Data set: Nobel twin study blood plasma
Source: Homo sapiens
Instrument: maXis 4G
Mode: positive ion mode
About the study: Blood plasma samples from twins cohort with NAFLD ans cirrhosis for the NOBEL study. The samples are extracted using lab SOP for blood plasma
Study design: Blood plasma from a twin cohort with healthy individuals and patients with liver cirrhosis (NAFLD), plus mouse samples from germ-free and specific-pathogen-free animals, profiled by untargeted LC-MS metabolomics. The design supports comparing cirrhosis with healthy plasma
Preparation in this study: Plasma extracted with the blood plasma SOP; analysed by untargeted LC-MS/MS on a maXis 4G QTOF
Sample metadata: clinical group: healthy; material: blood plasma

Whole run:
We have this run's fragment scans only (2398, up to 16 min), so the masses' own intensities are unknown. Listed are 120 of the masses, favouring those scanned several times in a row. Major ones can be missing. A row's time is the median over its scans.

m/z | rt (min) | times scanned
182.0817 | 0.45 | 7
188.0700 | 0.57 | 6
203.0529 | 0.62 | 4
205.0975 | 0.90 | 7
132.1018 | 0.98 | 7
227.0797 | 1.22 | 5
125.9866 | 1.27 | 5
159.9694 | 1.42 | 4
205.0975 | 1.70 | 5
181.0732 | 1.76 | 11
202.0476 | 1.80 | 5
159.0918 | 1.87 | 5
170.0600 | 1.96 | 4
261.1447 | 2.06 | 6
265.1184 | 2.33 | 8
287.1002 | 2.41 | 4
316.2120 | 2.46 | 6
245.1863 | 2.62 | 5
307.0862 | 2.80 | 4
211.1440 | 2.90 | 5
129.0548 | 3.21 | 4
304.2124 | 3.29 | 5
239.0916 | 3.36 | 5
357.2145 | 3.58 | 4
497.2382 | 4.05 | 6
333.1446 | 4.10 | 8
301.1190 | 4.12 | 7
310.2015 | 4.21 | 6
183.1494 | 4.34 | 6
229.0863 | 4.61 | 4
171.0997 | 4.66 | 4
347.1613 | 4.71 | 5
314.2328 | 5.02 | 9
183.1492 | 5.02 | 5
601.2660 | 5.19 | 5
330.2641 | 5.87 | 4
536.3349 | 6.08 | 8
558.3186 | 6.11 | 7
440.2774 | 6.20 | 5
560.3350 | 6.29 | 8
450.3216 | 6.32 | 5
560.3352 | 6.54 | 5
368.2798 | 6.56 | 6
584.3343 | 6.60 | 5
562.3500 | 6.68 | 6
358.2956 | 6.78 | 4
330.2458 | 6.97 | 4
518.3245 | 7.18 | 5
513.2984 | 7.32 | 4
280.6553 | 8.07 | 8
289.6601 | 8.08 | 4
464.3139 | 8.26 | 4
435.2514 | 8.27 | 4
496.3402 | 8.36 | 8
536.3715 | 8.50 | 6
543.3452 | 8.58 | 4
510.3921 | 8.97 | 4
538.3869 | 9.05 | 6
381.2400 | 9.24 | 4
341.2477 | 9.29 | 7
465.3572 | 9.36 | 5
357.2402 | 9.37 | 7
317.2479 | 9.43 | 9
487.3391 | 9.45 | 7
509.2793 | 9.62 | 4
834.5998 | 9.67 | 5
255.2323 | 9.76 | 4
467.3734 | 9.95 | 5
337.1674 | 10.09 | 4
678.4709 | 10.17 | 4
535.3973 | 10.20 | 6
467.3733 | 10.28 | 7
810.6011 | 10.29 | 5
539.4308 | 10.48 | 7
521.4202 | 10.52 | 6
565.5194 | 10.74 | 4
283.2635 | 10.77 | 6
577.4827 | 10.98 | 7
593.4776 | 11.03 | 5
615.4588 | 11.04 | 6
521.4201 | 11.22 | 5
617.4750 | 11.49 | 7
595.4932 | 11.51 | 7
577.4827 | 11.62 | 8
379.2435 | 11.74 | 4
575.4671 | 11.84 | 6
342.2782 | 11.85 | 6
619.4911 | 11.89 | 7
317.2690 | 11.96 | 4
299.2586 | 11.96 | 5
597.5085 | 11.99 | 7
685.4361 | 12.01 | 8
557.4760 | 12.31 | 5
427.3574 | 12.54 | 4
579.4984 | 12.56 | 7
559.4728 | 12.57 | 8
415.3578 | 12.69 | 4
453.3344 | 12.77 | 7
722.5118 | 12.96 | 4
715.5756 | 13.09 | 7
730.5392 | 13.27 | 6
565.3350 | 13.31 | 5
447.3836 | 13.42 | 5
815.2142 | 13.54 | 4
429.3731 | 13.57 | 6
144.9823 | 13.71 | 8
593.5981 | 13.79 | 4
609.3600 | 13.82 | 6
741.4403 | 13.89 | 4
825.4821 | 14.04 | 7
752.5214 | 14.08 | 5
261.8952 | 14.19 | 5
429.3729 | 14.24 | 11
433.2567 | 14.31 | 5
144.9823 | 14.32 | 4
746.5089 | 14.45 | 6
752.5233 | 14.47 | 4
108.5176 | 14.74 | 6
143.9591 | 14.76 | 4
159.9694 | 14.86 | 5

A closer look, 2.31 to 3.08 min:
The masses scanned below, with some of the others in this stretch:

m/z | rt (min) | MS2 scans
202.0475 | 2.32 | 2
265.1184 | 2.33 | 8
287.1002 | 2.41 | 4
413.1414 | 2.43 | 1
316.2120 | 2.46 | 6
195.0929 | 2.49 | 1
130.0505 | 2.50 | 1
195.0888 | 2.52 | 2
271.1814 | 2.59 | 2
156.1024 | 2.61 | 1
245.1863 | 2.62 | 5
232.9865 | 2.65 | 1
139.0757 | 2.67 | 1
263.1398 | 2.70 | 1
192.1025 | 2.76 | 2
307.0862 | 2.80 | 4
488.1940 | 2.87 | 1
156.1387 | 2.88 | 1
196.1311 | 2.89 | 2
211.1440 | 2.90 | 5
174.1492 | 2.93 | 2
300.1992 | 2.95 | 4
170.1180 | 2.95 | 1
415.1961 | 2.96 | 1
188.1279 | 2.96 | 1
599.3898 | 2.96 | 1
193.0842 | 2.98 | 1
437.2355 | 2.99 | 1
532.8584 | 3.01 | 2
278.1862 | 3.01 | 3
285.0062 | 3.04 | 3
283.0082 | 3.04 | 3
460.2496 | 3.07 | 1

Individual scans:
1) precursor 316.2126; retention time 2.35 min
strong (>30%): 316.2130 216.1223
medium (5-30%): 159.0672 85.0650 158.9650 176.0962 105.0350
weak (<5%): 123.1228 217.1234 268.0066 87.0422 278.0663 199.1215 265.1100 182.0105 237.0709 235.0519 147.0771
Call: Tentative composition C16H30NO5+. This scan alone may not settle the call.

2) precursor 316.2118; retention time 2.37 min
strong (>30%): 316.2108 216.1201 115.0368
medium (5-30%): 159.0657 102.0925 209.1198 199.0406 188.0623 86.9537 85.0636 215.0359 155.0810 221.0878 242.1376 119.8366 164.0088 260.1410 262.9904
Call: Tentative composition C16H30NO5+. Some main peaks are unassigned, so the spectrum may be mixed.

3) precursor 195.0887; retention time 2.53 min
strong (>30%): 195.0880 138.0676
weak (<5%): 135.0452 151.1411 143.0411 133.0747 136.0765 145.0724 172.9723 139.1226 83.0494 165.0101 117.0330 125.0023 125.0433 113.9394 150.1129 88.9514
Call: No annotation.

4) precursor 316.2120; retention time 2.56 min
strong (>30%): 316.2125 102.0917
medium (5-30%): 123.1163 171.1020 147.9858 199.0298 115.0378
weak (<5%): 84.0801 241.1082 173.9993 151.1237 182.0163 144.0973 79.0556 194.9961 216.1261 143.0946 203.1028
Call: C16H30NO5+; most likely C16H29NO5 as [M+H]+. No structure assigned.
Ranked candidates for C16H29NO5 [M+H]+: 0.22 COC(=O)CCC(=O)OCCN1C(C)(C)CC(O)CC1(C)C; 0.78 something else
Fragment ions: m/z 84.0801 C5H10N+; m/z 102.0917 C5H12NO+; m/z 123.1163 C9H15+; m/z 171.1020 C9H15O3+; m/z 316.2125 C16H30NO5+ precursor

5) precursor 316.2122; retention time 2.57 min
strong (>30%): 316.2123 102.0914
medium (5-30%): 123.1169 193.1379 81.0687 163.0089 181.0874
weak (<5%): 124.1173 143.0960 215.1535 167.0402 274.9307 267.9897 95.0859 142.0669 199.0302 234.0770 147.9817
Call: Tentative composition C16H30NO5+. This scan alone may not settle the call.
Fragment ions: m/z 95.0859 C7H11+; m/z 102.0914 C5H12NO+; m/z 123.1169 C9H15+; m/z 316.2123 C16H30NO5+ precursor

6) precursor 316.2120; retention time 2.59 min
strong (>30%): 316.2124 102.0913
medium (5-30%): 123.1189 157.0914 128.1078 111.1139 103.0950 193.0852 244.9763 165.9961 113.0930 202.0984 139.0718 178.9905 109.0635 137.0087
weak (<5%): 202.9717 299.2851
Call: C16H30NO5+; most likely C16H29NO5 as [M+H]+. No structure assigned.
Fragment ions: m/z 102.0913 C5H12NO+; m/z 128.1078 C7H14NO+; m/z 316.2124 C16H30NO5+ precursor

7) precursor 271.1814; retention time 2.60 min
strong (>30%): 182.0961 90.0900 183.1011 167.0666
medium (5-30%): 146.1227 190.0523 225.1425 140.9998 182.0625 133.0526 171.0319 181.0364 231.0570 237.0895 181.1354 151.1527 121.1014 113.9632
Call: Tentatively Doxylamine, CN(C)CCOC(C)(c1ccccc1)c1ccccn1 (C17H22N2O, [M+H]+). Some main peaks are unassigned, so the spectrum may be mixed.

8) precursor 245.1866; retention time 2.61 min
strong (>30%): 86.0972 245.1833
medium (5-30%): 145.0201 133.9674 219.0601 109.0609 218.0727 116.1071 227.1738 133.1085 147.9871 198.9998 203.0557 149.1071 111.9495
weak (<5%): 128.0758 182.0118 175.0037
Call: C12H25N2O3+; most likely C12H24N2O3 as [M+H]+. No structure assigned.
Ranked candidates for C12H24N2O3 [M+H]+: 0.06 H-Leu-Ile-OH, CCC(C)C(NC(=O)C(N)CC(C)C)C(=O)O; 0.06 Leucylleucine, CC(C)CC(N)C(=O)NC(CC(C)C)C(=O)O; 0.88 something else
Fragment ions: m/z 86.0972 C5H12N+; m/z 109.0609 C2H9N2O3+; m/z 116.1071 C6H14NO+; m/z 149.1071 C9H13N2+; m/z 245.1833 C12H25N2O3+ precursor

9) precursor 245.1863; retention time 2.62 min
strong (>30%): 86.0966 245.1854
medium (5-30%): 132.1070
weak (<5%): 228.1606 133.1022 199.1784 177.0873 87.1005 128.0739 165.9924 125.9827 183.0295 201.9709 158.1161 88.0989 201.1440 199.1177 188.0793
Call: [M+H]+ of C12H24N2O3; a weak lead is Leucylleucine, CC(C)CC(N)C(=O)NC(CC(C)C)C(=O)O or something close to it. Class: Carboxylic acids and derivatives. This scan alone may not settle the call.
Ranked candidates for C12H24N2O3 [M+H]+: 0.20 Leucylleucine, CC(C)CC(N)C(=O)NC(CC(C)C)C(=O)O; 0.08 2-[[(2S)-2-amino-4-methylpentanoyl]amino]hexanoic acid, CCCCC(NC(=O)C(N)CC(C)C)C(=O)O; 0.05 H-Leu-Ile-OH, CCC(C)C(NC(=O)C(N)CC(C)C)C(=O)O; 0.67 something else
Fragment ions: m/z 86.0966 C5H12N+; m/z 133.1022 C10H13+; m/z 245.1854 C12H25N2O3+ precursor

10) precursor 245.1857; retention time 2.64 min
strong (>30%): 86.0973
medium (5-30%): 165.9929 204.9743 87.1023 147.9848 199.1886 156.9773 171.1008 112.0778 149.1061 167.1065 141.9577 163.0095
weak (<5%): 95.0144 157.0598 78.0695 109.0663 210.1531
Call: C12H25N2O3+; most likely C12H24N2O3 as [M+H]+. No structure assigned. Class: Carboxylic acids and derivatives.
Ranked candidates for C12H24N2O3 [M+H]+: 0.26 Leucylleucine, CC(C)CC(N)C(=O)NC(CC(C)C)C(=O)O; 0.04 H-Leu-Ile-OH, CCC(C)C(NC(=O)C(N)CC(C)C)C(=O)O; 0.70 something else
Fragment ions: m/z 86.0973 C5H12N+; m/z 167.1065 C10H15O2+; m/z 171.1008 C9H15O3+ (loss of C3H10N2)

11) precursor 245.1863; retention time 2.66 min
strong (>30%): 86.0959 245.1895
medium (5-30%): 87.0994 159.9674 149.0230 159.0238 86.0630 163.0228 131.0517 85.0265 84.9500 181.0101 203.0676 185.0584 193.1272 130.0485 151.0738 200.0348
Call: [M+H]+ of C12H24N2O3; a weak lead is Leucylleucine, CC(C)CC(N)C(=O)NC(CC(C)C)C(=O)O or something close to it. Class: Carboxylic acids and derivatives.
Ranked candidates for C12H24N2O3 [M+H]+: 0.26 Leucylleucine, CC(C)CC(N)C(=O)NC(CC(C)C)C(=O)O; 0.04 H-Leu-Ile-OH, CCC(C)C(NC(=O)C(N)CC(C)C)C(=O)O; 0.70 something else
Fragment ions: m/z 86.0959 C5H12N+

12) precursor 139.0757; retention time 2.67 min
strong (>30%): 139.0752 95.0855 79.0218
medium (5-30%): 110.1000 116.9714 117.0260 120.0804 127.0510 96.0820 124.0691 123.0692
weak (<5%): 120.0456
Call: Neutral losses: CO2 to 95.0855. By mass alone: 95.0855 C7H11+.

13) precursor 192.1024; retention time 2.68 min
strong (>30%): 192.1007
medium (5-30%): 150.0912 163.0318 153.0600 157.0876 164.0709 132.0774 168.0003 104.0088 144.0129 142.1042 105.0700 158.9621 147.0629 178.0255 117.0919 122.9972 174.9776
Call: Tentative composition C11H14NO2+. This scan alone may not settle the call.

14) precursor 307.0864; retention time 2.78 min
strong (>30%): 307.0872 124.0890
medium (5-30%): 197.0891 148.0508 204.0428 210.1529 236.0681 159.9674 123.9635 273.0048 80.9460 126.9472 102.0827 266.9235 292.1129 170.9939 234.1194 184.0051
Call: Ion formula C13H15N4O3S+; adduct and structure open. This scan alone may not settle the call.

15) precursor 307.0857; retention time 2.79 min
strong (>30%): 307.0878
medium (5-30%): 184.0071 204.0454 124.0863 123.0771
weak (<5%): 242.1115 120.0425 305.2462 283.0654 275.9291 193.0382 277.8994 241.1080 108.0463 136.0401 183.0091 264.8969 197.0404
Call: C13H15N4O3S+; most likely C13H14N4O3S as [M+H]+. No structure assigned.

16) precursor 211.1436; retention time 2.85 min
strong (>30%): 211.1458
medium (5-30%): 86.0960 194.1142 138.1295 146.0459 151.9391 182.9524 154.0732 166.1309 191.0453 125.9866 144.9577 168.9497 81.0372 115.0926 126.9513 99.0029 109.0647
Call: By mass alone: 109.0647 C7H9O+, 86.0960 C5H12N+.

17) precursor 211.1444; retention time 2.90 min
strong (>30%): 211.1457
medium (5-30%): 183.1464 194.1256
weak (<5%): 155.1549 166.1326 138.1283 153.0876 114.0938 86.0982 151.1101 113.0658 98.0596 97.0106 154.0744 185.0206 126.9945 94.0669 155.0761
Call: Tentative composition C11H19N2O2+.

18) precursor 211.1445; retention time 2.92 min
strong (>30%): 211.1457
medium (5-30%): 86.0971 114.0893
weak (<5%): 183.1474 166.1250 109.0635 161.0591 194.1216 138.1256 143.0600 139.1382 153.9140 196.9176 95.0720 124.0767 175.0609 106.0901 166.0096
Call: By mass alone: 86.0971 C5H12N+.

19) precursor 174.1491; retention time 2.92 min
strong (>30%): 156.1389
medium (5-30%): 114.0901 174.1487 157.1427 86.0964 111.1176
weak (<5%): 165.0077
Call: C9H20NO2+; most likely C9H19NO2 as [M+H]+. No structure assigned. This scan alone may not settle the call.
Fragment ions: m/z 86.0964 C5H12N+ (loss of C4H8O2); m/z 111.1176 C8H15+ (loss of CH5NO2); m/z 156.1389 C9H18NO+ (loss of H2O); m/z 174.1487 C9H20NO2+ precursor

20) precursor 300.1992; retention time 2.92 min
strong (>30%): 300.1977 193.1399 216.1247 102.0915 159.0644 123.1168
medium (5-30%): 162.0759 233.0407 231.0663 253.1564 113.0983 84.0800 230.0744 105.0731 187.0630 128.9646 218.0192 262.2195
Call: By mass alone: 123.1168 C9H15+, 102.0915 C5H12NO+.

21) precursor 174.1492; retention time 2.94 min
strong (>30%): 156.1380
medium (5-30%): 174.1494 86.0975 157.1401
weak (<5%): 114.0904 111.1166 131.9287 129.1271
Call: C9H20NO2+; most likely C9H19NO2 as [M+H]+. No structure assigned. This scan alone may not settle the call.
Fragment ions: m/z 111.1166 C8H15+ (loss of CH5NO2); m/z 114.0904 C6H12NO+ (loss of C3H8O); m/z 156.1380 C9H18NO+ (loss of H2O); m/z 174.1494 C9H20NO2+ precursor

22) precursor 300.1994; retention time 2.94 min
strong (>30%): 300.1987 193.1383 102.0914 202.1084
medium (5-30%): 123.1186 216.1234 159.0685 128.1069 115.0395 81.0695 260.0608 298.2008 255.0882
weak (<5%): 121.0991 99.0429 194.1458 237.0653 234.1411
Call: By mass alone: 128.1069 C7H14NO+, 102.0914 C5H12NO+, 81.0695 C6H9+.

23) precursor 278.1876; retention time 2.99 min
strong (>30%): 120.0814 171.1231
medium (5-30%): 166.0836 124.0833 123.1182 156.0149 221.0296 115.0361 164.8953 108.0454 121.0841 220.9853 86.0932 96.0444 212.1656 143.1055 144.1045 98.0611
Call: By mass alone: 120.0814 C8H10N+, 96.0444 C5H6NO+.

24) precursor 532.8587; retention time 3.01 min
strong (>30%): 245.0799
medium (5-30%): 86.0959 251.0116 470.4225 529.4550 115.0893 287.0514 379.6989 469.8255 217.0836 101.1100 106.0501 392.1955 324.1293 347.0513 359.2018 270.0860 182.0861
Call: By mass alone: 106.0501 C3H8NO3+, 86.0959 C5H12N+.

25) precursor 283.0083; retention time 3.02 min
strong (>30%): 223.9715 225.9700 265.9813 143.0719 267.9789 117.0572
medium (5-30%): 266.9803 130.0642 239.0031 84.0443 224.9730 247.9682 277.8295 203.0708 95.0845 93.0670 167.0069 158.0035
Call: C11H12BrN2O2+; most likely C11H11BrN2O2 as [M+H]+. No structure assigned.

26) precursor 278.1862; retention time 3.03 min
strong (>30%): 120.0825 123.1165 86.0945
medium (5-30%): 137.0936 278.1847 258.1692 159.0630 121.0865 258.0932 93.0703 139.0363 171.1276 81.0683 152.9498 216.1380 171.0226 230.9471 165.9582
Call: By mass alone: 123.1165 C9H15+, 93.0703 C7H9+.

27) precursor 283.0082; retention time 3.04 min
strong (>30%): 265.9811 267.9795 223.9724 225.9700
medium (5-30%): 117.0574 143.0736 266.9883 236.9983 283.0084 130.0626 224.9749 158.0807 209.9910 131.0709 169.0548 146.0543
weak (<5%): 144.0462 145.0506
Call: C11H12BrN2O2+; most likely C11H11BrN2O2 as [M+H]+. No structure assigned.

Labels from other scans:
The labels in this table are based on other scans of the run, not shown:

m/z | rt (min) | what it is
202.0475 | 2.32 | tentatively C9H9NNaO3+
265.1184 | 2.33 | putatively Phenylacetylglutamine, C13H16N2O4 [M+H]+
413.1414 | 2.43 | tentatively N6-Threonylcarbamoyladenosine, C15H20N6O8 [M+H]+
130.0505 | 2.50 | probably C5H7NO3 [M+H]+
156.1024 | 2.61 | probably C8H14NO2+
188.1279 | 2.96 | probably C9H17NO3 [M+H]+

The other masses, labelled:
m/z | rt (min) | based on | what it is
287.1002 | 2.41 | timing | probably [M+Na]+ of the molecule that gives 265.1184 (putatively Phenylacetylglutamine)
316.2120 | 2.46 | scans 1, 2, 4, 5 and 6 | probably C16H29NO5 [M+H]+
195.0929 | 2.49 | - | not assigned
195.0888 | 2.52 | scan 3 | not assigned
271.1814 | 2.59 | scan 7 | tentatively Doxylamine, C17H22N2O [M+H]+ (the spectrum may be mixed)
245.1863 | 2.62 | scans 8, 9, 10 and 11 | tentatively Leucylleucine or an isomer, C12H24N2O3 [M+H]+
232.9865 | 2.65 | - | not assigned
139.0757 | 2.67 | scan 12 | not assigned
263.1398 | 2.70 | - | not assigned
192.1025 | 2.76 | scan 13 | tentatively C11H14NO2+
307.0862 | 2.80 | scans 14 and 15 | probably C13H14N4O3S [M+H]+
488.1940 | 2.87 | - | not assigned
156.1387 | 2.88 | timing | probably [M+H-H2O]+ of the molecule that gives 174.1492 (C9H19NO2)
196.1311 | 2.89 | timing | probably [M+Na]+ of the molecule that gives 174.1492 (C9H19NO2)
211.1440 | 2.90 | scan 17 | tentatively C11H19N2O2+
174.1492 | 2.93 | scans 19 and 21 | probably C9H19NO2 [M+H]+
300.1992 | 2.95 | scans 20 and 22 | not assigned
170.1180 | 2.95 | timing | probably [M+H-H2O]+ of the molecule that gives 188.1279 (C9H17NO3)
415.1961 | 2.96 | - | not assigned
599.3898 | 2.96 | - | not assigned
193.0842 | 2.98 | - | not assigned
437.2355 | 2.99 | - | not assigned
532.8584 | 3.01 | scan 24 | not assigned
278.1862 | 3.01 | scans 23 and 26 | not assigned
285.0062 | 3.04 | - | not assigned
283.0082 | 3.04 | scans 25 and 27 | probably C11H11BrN2O2 [M+H]+
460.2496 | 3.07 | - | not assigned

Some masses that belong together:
- At 2.33 min, 2 masses probably come from one molecule, putatively Phenylacetylglutamine (C13H16N2O4): 265.1184 [M+H]+ and 287.1002 [M+Na]+.
- At 2.93 min, 3 masses probably come from one molecule, C9H19NO2: 174.1492 [M+H]+, 196.1311 [M+Na]+ and 156.1387 [M+H-H2O]+.
- At 2.96 min, 2 masses probably come from one molecule, C9H17NO3: 188.1279 [M+H]+ and 170.1180 [M+H-H2O]+.